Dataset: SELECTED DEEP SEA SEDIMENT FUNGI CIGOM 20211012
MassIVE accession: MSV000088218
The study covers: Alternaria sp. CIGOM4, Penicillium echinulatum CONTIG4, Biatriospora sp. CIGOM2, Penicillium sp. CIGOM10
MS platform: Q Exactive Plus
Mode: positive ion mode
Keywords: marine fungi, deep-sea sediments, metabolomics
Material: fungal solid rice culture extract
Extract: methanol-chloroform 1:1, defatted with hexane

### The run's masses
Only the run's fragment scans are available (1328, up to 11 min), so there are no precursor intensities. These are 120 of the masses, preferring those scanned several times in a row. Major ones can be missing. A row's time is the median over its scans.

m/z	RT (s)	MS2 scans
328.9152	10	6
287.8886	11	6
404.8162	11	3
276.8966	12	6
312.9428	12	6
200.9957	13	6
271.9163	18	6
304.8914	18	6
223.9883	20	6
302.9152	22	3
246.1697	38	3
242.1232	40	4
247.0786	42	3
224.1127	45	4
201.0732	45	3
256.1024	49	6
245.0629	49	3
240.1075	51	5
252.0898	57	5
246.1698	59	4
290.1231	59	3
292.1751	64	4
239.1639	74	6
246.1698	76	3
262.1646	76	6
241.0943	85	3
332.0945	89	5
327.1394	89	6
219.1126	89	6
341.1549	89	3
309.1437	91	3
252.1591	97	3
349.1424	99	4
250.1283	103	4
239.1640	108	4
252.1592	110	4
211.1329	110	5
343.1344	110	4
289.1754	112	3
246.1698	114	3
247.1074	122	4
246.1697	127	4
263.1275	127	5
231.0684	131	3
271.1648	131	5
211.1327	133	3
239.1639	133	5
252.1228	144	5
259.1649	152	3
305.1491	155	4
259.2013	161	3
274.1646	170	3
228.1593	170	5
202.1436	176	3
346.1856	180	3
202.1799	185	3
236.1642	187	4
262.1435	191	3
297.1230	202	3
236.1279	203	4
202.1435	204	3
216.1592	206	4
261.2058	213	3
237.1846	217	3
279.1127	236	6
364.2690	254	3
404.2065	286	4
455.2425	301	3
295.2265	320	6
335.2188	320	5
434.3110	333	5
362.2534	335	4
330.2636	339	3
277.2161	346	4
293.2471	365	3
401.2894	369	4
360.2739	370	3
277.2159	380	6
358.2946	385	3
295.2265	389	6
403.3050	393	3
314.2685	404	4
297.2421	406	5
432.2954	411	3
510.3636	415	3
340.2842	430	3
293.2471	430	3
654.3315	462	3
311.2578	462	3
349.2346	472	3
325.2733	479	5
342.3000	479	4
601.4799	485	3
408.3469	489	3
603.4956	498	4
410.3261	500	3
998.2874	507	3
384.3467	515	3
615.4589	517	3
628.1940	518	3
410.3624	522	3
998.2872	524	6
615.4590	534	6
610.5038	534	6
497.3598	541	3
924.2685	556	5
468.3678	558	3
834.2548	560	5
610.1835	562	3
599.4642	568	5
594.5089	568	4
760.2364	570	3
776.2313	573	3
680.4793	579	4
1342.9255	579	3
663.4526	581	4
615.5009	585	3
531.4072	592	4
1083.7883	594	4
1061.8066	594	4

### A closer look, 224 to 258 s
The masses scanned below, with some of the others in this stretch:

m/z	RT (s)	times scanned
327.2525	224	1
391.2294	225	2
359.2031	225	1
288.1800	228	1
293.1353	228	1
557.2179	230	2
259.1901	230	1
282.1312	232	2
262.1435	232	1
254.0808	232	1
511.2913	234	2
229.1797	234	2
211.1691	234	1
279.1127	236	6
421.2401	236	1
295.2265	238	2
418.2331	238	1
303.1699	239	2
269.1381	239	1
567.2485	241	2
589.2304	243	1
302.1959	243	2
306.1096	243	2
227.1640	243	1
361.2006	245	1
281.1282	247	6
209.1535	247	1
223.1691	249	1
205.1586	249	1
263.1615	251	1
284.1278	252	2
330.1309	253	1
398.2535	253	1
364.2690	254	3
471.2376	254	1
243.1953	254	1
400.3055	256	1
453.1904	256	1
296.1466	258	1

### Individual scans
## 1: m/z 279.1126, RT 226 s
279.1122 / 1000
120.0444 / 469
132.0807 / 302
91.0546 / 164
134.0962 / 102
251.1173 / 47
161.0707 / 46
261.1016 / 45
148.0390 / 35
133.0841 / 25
Level 2: 3-benzylidene-4-methyl-1H-1,4-benzodiazepine-2,5-dione | C17H14N2O2 | [M+H]+ | O=C1Nc2ccccc2C(=O)N(C)C1=Cc1ccccc1. Compound class: Organoheterocyclic compounds > Benzodiazepines.
Peak formulas, by exact mass:
  m/z 91.0546 C7H7+ benzyl/tropylium
  m/z 120.0444 C7H6NO+
  m/z 132.0807 C9H10N+
  m/z 148.0390 C8H6NO2+
  m/z 161.0707 C9H9N2O+
  m/z 251.1173 C16H15N2O+
  m/z 279.1122 precursor

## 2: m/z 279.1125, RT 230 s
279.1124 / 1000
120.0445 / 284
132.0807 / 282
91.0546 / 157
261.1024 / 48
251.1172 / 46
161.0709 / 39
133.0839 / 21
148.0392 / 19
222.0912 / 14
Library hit: 3-benzylidene-4-methyl-1H-1,4-benzodiazepine-2,5-dione; C17H14N2O2; [M+H]+; CN1C(=O)c2ccccc2NC(=O)C1=Cc1ccccc1. Class: Organoheterocyclic compounds / Benzodiazepines.
Peak formulas, by exact mass:
  m/z 91.0546 C7H7+ benzyl/tropylium
  m/z 120.0445 C7H6NO+
  m/z 132.0807 C9H10N+
  m/z 148.0392 C8H6NO2+
  m/z 161.0709 C9H9N2O+
  m/z 222.0912 C15H12NO+
  m/z 261.1024 C17H13N2O+
  m/z 279.1124 precursor

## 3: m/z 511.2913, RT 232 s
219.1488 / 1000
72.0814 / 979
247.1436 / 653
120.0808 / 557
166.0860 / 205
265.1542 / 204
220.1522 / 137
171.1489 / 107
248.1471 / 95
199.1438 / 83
[M+H]+ of C28H38N4O5; probably Bilaid A, CC(C)C(NC(=O)C(N)Cc1ccccc1)C(=O)NC(C(=O)NC(Cc1ccccc1)C(=O)O)C(C)C or a near isomer. Confidence 0.72.
Peak formulas, by exact mass:
  m/z 72.0814 C4H10N+
  m/z 120.0808 C8H10N+
  m/z 166.0860 C9H12NO2+
  m/z 171.1489 C9H19N2O+
  m/z 199.1438 C10H19N2O2+
  m/z 219.1488 C13H19N2O+
  m/z 247.1436 C14H19N2O2+
  m/z 265.1542 C14H21N2O3+

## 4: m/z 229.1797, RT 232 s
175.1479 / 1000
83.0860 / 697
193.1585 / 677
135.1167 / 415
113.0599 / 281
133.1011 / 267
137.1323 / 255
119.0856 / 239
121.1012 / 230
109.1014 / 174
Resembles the [M+H]+ spectrum of 3-hydroxylauric acid (CCCCCCCCCC(O)CC(=O)O, m/z 217.1798); the precursor differs by +C. That gives C13H24O3 ([M+H]+). The formula is firmer than the structure.
Peak formulas, by exact mass:
  m/z 83.0860 C6H11+
  m/z 109.1014 C8H13+
  m/z 113.0599 C6H9O2+
  m/z 119.0856 C9H11+
  m/z 133.1011 C10H13+
  m/z 137.1323 C10H17+
  m/z 175.1479 C13H19+
  m/z 193.1585 C13H21O+

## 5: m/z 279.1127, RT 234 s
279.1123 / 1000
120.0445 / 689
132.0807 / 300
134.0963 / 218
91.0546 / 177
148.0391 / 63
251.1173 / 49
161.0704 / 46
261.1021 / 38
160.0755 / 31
Neutral formula C17H14N2O2 ([M+H]+); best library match 3-benzylidene-4-methyl-1H-1,4-benzodiazepine-2,5-dione, SMILES CN1C(=O)c2ccccc2NC(=O)C1=Cc1ccccc1. (Organoheterocyclic compounds > Benzodiazepines).
Peak formulas, by exact mass:
  m/z 91.0546 C7H7+ benzyl/tropylium
  m/z 120.0445 C7H6NO+
  m/z 132.0807 C9H10N+
  m/z 148.0391 C8H6NO2+
  m/z 161.0704 C9H9N2O+
  m/z 251.1173 C16H15N2O+
  m/z 261.1021 C17H13N2O+
  m/z 279.1123 precursor

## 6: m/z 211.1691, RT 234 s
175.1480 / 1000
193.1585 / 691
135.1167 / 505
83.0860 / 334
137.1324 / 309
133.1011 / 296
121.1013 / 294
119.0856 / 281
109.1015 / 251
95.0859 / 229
Comes out with scan 4, and together they fit one molecule, C13H24O3, as [M+H]+ there and [M+H-H2O]+ here. That would make the ion C13H23O2+.
Peak formulas, by exact mass:
  m/z 83.0860 C6H11+
  m/z 95.0859 C7H11+
  m/z 109.1015 C8H13+
  m/z 133.1011 C10H13+
  m/z 137.1324 C10H17+
  m/z 175.1480 C13H19+
  m/z 193.1585 C13H21O+

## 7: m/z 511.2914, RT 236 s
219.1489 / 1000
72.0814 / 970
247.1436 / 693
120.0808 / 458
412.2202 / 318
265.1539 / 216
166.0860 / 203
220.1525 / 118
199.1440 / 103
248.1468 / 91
[M+H]+ of C28H38N4O5; probably Bilaid A, CC(C)C(NC(=O)C(N)Cc1ccccc1)C(=O)NC(C(=O)NC(Cc1ccccc1)C(=O)O)C(C)C or a near isomer. Confidence 0.71.
Peak formulas, by exact mass:
  m/z 72.0814 C4H10N+
  m/z 120.0808 C8H10N+
  m/z 166.0860 C9H12NO2+
  m/z 199.1440 C10H19N2O2+
  m/z 219.1489 C13H19N2O+
  m/z 247.1436 C14H19N2O2+

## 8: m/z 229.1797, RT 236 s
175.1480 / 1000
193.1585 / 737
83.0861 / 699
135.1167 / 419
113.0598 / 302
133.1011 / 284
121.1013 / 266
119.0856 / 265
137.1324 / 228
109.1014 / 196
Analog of 3-hydroxylauric acid (CCCCCCCCCC(O)CC(=O)O); mass difference +12.0000, +C. Ion C13H25O3+, neutral C13H24O3. Treat the relationship as a lead only.
Peak formulas, by exact mass:
  m/z 83.0861 C6H11+
  m/z 109.1014 C8H13+
  m/z 113.0598 C6H9O2+
  m/z 119.0856 C9H11+
  m/z 133.1011 C10H13+
  m/z 137.1324 C10H17+
  m/z 175.1480 C13H19+
  m/z 193.1585 C13H21O+

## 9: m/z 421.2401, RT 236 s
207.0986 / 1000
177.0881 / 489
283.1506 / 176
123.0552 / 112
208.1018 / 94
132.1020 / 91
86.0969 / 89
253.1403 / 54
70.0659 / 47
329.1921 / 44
[M+H]+ of C16H32N6O7, probably COCOCN(COC)c1nc(N(COC)COC)nc(N(COC)COC)n1. Confidence 0.74. Likely class: Organonitrogen compounds.
Ranked candidates for C16H32N6O7 [M+H]+:
  COCOCN(COC)c1nc(N(COC)COC)nc(N(COC)COC)n1 0.74
  not listed 0.26
Peak formulas, by exact mass:
  m/z 70.0659 C4H8N+
  m/z 86.0969 C5H12N+
  m/z 123.0552 C6H7N2O+
  m/z 132.1020 C6H14NO2+
  m/z 253.1403 C9H21N2O6+
  m/z 283.1506 C10H23N2O7+

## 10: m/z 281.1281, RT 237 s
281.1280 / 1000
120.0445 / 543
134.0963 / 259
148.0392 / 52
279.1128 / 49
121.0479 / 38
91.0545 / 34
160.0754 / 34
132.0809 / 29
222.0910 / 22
Putatively cyclopeptine (C17H16N2O2, [M+H]+): CN1C(=O)c2ccccc2N=C(O)C1Cc1ccccc1. Class: Benzodiazepines.
Peak formulas, by exact mass:
  m/z 91.0545 C7H7+ benzyl/tropylium
  m/z 120.0445 C7H6NO+
  m/z 132.0809 C9H10N+
  m/z 134.0963 C9H12N+
  m/z 148.0392 C8H6NO2+
  m/z 160.0754 C10H10NO+
  m/z 222.0910 C15H12NO+
  m/z 281.1280 precursor

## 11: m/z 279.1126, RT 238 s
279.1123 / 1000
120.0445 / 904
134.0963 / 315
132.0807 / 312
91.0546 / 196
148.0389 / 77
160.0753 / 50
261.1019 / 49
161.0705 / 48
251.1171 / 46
C17H14N2O2, seen as [M+H]+. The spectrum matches 3-benzylidene-4-methyl-1H-1,4-benzodiazepine-2,5-dione, CN1C(=O)c2ccccc2NC(=O)C1=Cc1ccccc1 (MSI level 2). (Benzodiazepines).
Peak formulas, by exact mass:
  m/z 91.0546 C7H7+ benzyl/tropylium
  m/z 120.0445 C7H6NO+
  m/z 132.0807 C9H10N+
  m/z 148.0389 C8H6NO2+
  m/z 161.0705 C9H9N2O+
  m/z 261.1019 C17H13N2O+
  m/z 279.1123 precursor

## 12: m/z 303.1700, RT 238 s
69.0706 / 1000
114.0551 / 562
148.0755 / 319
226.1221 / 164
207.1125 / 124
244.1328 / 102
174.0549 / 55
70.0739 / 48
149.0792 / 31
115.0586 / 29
[M+H]+ of C17H22N2O3; a weak lead is Brocaeloid B, C=CC(C)(C)C(=O)Nc1ccccc1C(=O)CCNC(C)=O or something close to it. Confidence 0.50. Likely class: Organooxygen compounds.
Ranked candidates for C17H22N2O3 [M+H]+:
  Brocaeloid B, C=CC(C)(C)C(=O)Nc1ccccc1C(=O)CCNC(C)=O 0.40
  CC(=O)NCCC(=O)c1ccccc1NC(=O)C1CCCC1 (in silico) 0.03
  not listed 0.57
Peak formulas, by exact mass:
  m/z 69.0706 C5H9+
  m/z 114.0551 C5H8NO2+
  m/z 148.0755 C9H10NO+
  m/z 174.0549 C10H8NO2+
  m/z 207.1125 C11H15N2O2+
  m/z 226.1221 C15H16NO+
  m/z 244.1328 C15H18NO2+

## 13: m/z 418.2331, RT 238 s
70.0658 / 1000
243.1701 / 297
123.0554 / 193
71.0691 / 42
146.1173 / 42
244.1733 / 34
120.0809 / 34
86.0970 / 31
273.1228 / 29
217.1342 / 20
Best ion formula, uncertain: C22H32N3O5+. Confidence 0.59.
Peak formulas, by exact mass:
  m/z 70.0658 C4H8N+
  m/z 123.0554 C6H7N2O+
  m/z 146.1173 C7H16NO2+
  m/z 243.1701 C12H23N2O3+

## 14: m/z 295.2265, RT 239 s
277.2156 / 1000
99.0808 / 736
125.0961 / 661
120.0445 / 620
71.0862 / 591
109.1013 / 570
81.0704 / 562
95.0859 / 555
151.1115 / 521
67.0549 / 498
The ion is C18H31O3+. Confidence 1.00. Likely class: Fatty Acyls.
Peak formulas, by exact mass:
  m/z 67.0549 C5H7+
  m/z 71.0862 C5H11+
  m/z 81.0704 C6H9+
  m/z 95.0859 C7H11+
  m/z 99.0808 C6H11O+
  m/z 109.1013 C8H13+
  m/z 125.0961 C8H13O+
  m/z 151.1115 C10H15O+
  m/z 277.2156 C18H29O2+

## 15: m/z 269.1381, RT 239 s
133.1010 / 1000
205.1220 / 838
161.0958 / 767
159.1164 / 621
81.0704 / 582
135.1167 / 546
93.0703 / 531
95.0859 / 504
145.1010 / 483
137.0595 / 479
C14H21O5+; most likely C14H20O5 as [M+H]+. No structure assigned. Confidence 0.86.
Peak formulas, by exact mass:
  m/z 81.0704 C6H9+
  m/z 93.0703 C7H9+
  m/z 95.0859 C7H11+
  m/z 133.1010 C10H13+
  m/z 137.0595 C8H9O2+
  m/z 145.1010 C11H13+
  m/z 159.1164 C12H15+
  m/z 161.0958 C11H13O+
  m/z 205.1220 C13H17O2+

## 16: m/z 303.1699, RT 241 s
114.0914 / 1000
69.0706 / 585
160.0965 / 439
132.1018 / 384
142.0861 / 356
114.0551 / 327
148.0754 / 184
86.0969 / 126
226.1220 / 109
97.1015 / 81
C17H23N2O3+; most likely C17H22N2O3 as [M+H]+. No structure assigned. Confidence 0.78.
Peak formulas, by exact mass:
  m/z 69.0706 C5H9+
  m/z 86.0969 C5H12N+
  m/z 97.1015 C7H13+
  m/z 114.0551 C5H8NO2+
  m/z 114.0914 C6H12NO+
  m/z 132.1018 C6H14NO2+
  m/z 142.0861 C7H12NO2+
  m/z 148.0754 C9H10NO+
  m/z 160.0965 C7H14NO3+

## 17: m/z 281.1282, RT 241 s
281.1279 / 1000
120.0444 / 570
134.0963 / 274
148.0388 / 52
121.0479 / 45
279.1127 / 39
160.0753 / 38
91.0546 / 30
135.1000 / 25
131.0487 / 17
[M+H]+ of cyclopeptine (C17H16N2O2); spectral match. CN1C(=O)c2ccccc2N=C(O)C1Cc1ccccc1. Class: Organoheterocyclic compounds / Benzodiazepines.
Peak formulas, by exact mass:
  m/z 91.0546 C7H7+ benzyl/tropylium
  m/z 120.0444 C7H6NO+
  m/z 131.0487 C9H7O+
  m/z 134.0963 C9H12N+
  m/z 148.0388 C8H6NO2+
  m/z 160.0753 C10H10NO+
  m/z 281.1279 precursor

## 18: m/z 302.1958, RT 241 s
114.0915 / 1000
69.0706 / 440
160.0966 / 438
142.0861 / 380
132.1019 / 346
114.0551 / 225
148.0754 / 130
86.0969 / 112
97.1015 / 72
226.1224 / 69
C15H28NO5+; most likely C15H27NO5 as [M+H]+. No structure assigned. Confidence 0.99. Likely class: Carboxylic acids and derivatives.
Peak formulas, by exact mass:
  m/z 69.0706 C5H9+
  m/z 86.0969 C5H12N+
  m/z 97.1015 C7H13+
  m/z 114.0551 C5H8NO2+
  m/z 114.0915 C6H12NO+
  m/z 132.1019 C6H14NO2+
  m/z 142.0861 C7H12NO2+
  m/z 148.0754 C9H10NO+
  m/z 160.0966 C7H14NO3+

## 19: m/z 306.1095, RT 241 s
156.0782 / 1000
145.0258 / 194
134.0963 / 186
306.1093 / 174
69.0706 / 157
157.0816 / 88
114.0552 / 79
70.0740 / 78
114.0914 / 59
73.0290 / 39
Tentative formulas, best first: C12H21NO6P+ 0.46. Small ions: 134.0963 C9H12N+, 114.0914 C6H12NO+, 114.0552 C5H8NO2+.

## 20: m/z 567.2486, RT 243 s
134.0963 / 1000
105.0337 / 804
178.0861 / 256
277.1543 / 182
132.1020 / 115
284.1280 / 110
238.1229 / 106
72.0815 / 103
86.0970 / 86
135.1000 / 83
Tentative formulas, best first: C34H35N2O6+ 0.60. Top candidate: [M+H]+ of C34H34N2O6. If C34H35N2O6+: assigned product ions: 284.1280 C17H18NO3+, 277.1543 C15H21N2O3+, 238.1229 C16H16NO+, 178.0861 C10H12NO2+, 134.0963 C9H12N+, 132.1020 C6H14NO2+, 105.0337 C7H5O+, 86.0970 C5H12N+, 72.0815 C4H10N+.

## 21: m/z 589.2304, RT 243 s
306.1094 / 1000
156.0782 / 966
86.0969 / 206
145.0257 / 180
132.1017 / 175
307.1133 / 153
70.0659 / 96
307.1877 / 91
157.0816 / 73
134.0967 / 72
Small ions: 134.0967 C9H12N+, 132.1017 C6H14NO2+, 86.0969 C5H12N+. Possible markers: 86.0969 (leucine or isoleucine immonium).

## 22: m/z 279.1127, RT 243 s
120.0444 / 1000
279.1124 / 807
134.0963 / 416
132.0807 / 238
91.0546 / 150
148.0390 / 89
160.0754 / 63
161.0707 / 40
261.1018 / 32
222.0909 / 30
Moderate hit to 3-benzylidene-4-methyl-1H-1,4-benzodiazepine-2,5-dione, CN1C(=O)c2ccccc2NC(=O)C1=Cc1ccccc1; C17H14N2O2 as [M+H]+. The formula is firmer than the structure. (Benzodiazepines).
Peak formulas, by exact mass:
  m/z 91.0546 C7H7+
  m/z 120.0444 C7H6NO+
  m/z 132.0807 C9H10N+
  m/z 148.0390 C8H6NO2+
  m/z 161.0707 C9H9N2O+
  m/z 261.1018 C17H13N2O+
  m/z 279.1124 precursor

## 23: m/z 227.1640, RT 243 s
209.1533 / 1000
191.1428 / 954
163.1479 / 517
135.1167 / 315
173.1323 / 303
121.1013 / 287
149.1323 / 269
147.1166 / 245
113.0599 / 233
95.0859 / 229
The ion is C13H23O3+. Confidence 1.00.
Peak formulas, by exact mass:
  m/z 95.0859 C7H11+
  m/z 113.0599 C6H9O2+
  m/z 147.1166 C11H15+
  m/z 149.1323 C11H17+
  m/z 163.1479 C12H19+
  m/z 173.1323 C13H17+
  m/z 191.1428 C13H19O+
  m/z 209.1533 C13H21O2+

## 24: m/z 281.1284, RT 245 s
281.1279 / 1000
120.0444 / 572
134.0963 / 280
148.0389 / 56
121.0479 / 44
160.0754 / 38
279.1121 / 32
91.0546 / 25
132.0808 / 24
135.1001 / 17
cyclopeptine, C17H16N2O2, [M+H]+, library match (level 2). SMILES CN1C(=O)c2ccccc2N=C(O)C1Cc1ccccc1. Class: Organoheterocyclic compounds > Benzodiazepines.
Peak formulas, by exact mass:
  m/z 91.0546 C7H7+ benzyl/tropylium
  m/z 120.0444 C7H6NO+
  m/z 134.0963 C9H12N+
  m/z 148.0389 C8H6NO2+
  m/z 160.0754 C10H10NO+
  m/z 281.1279 precursor

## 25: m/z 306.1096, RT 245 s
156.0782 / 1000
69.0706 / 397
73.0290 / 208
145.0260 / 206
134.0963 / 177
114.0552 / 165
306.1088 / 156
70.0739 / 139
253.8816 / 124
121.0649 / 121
Small ions: 134.0963 C9H12N+, 121.0649 C8H9O+, 114.0552 C5H8NO2+, 73.0290 C3H5O2+.

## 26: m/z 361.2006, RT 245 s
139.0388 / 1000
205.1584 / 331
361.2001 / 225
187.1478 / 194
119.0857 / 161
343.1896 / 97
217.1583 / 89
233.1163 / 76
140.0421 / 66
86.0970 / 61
C21H29O5+; most likely C21H28O5 as [M+H]+. No structure assigned. Confidence 0.92.
Peak formulas, by exact mass:
  m/z 119.0857 C9H11+
  m/z 139.0388 C7H7O3+
  m/z 187.1478 C14H19+
  m/z 205.1584 C14H21O+
  m/z 217.1583 C15H21O+
  m/z 361.2001 precursor

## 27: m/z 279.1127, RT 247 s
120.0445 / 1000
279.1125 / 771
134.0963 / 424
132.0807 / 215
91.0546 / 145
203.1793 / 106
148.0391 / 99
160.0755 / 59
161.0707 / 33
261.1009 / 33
C17H14N2O2, [M+H]+: 3-benzylidene-4-methyl-1H-1,4-benzodiazepine-2,5-dione or an isomer (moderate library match). CN1C(=O)c2ccccc2NC(=O)C1=Cc1ccccc1. Belongs to Benzodiazepines.
Peak formulas, by exact mass:
  m/z 91.0546 C7H7+
  m/z 120.0445 C7H6NO+
  m/z 132.0807 C9H10N+
  m/z 148.0391 C8H6NO2+
  m/z 161.0707 C9H9N2O+
  m/z 279.1125 precursor

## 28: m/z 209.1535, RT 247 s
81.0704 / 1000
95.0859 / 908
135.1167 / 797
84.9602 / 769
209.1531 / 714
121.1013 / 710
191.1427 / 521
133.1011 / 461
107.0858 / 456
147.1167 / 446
Losses from the precursor: H2O to 191.1427. Small ions: 147.1167 C11H15+, 133.1011 C10H13+, 107.0858 C8H11+, 95.0859 C7H11+, 81.0704 C6H9+.

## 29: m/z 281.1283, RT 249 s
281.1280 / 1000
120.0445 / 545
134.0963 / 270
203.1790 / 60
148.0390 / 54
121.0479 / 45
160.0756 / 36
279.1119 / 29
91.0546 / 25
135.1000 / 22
[M+H]+, C17H16N2O2, CN1C(=O)c2ccccc2N=C(O)C1Cc1ccccc1, cyclopeptine [level 2]. (Organoheterocyclic compounds / Benzodiazepines).
Peak formulas, by exact mass:
  m/z 91.0546 C7H7+ benzyl/tropylium
  m/z 120.0445 C7H6NO+
  m/z 134.0963 C9H12N+
  m/z 148.0390 C8H6NO2+
  m/z 160.0756 C10H10NO+
  m/z 281.1280 precursor

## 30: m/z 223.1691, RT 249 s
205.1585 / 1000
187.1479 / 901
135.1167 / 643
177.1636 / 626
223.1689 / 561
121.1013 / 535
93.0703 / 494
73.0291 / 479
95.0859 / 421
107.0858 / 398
C14H23O2+; most likely C14H22O2 as [M+H]+. No structure assigned. Confidence 0.95.
Peak formulas, by exact mass:
  m/z 73.0291 C3H5O2+
  m/z 93.0703 C7H9+
  m/z 95.0859 C7H11+
  m/z 107.0858 C8H11+
  m/z 177.1636 C13H21+
  m/z 187.1479 C14H19+
  m/z 205.1585 C14H21O+
  m/z 223.1689 precursor

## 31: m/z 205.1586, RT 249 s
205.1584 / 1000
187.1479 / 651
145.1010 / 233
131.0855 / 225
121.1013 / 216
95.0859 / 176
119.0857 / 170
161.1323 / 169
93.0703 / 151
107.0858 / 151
Comes out with scan 30, and together they fit one molecule, C14H22O2, as [M+H]+ there and [M+H-H2O]+ here. So this ion is probably C14H21O+.
Peak formulas, by exact mass:
  m/z 93.0703 C7H9+
  m/z 95.0859 C7H11+
  m/z 107.0858 C8H11+
  m/z 119.0857 C9H11+
  m/z 131.0855 C10H11+
  m/z 145.1010 C11H13+
  m/z 161.1323 C12H17+
  m/z 187.1479 C14H19+
  m/z 205.1584 precursor

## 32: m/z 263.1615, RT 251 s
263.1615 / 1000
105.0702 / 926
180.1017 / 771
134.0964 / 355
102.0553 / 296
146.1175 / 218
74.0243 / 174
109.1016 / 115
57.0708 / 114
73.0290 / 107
Small ions: 146.1175 C7H16NO2+, 109.1016 C8H13+, 102.0553 C4H8NO2+, 73.0290 C3H5O2+.

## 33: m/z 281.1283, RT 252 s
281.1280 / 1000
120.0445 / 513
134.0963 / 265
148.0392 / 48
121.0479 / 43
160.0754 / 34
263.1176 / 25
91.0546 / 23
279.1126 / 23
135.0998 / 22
cyclopeptine, C17H16N2O2, [M+H]+, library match (level 2). SMILES CN1C(=O)c2ccccc2N=C(O)C1Cc1ccccc1. Belongs to Organoheterocyclic compounds / Benzodiazepines.
Peak formulas, by exact mass:
  m/z 91.0546 C7H7+ benzyl/tropylium
  m/z 120.0445 C7H6NO+
  m/z 134.0963 C9H12N+
  m/z 148.0392 C8H6NO2+
  m/z 160.0754 C10H10NO+
  m/z 263.1176 C17H15N2O+
  m/z 281.1280 precursor

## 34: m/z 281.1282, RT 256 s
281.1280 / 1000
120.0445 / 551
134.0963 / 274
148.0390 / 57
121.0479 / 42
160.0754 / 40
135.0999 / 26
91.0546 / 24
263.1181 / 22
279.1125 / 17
Level 2: cyclopeptine | C17H16N2O2 | [M+H]+ | CN1C(=O)c2ccccc2N=C(O)C1Cc1ccccc1. Compound class: Organoheterocyclic compounds / Benzodiazepines.
Peak formulas, by exact mass:
  m/z 91.0546 C7H7+ benzyl/tropylium
  m/z 120.0445 C7H6NO+
  m/z 134.0963 C9H12N+
  m/z 148.0390 C8H6NO2+
  m/z 160.0754 C10H10NO+
  m/z 263.1181 C17H15N2O+
  m/z 281.1280 precursor

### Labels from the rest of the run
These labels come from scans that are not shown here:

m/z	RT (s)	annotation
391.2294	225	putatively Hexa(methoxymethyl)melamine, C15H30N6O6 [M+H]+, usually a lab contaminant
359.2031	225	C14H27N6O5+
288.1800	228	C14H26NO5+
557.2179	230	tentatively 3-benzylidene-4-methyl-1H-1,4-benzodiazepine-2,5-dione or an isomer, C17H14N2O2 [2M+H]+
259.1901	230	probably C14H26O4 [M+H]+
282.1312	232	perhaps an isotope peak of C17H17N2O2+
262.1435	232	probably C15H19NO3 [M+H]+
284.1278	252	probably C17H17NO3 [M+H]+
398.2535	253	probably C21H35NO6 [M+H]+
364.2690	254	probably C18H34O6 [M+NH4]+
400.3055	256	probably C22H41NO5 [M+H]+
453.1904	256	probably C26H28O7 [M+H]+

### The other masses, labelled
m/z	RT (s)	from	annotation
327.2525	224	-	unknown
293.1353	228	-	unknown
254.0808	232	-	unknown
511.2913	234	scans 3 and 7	likely Bilaid A or an isomer, C28H38N4O5 [M+H]+
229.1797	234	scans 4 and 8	probably C13H24O3 [M+H]+
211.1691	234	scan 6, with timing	probably [M+H-H2O]+ of the molecule that gives 229.1797 (C13H24O3)
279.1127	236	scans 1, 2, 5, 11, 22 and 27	putatively 3-benzylidene-4-methyl-1H-1,4-benzodiazepine-2,5-dione, C17H14N2O2 [M+H]+
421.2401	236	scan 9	likely COCOCN(COC)c1nc(N(COC)COC)nc(N(COC)COC)n1, C16H32N6O7 [M+H]+, usually a lab contaminant
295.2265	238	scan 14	C18H31O3+
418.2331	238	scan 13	tentatively C22H32N3O5+
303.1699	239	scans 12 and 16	tentatively Brocaeloid B or an isomer, C17H22N2O3 [M+H]+
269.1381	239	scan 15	probably C14H20O5 [M+H]+
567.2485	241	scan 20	unknown
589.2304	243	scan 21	unknown
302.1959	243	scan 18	probably C15H27NO5 [M+H]+
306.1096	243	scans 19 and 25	unknown
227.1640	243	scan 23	C13H23O3+
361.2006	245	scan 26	probably C21H28O5 [M+H]+
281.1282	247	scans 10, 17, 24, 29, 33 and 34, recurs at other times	putatively cyclopeptine, C17H16N2O2 [M+H]+ (perhaps background, or a peak's tail)
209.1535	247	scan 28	unknown
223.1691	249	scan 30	probably C14H22O2 [M+H]+
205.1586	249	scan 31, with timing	probably [M+H-H2O]+ of the molecule that gives 223.1691 (C14H22O2)
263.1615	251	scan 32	unknown
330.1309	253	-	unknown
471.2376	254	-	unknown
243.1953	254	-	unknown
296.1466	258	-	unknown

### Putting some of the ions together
- At 234 s, 2 masses probably come from one molecule, C13H24O3: 229.1797 [M+H]+ and 211.1691 [M+H-H2O]+.
- At 249 s, 2 masses probably come from one molecule, C14H22O2: 223.1691 [M+H]+ and 205.1586 [M+H-H2O]+.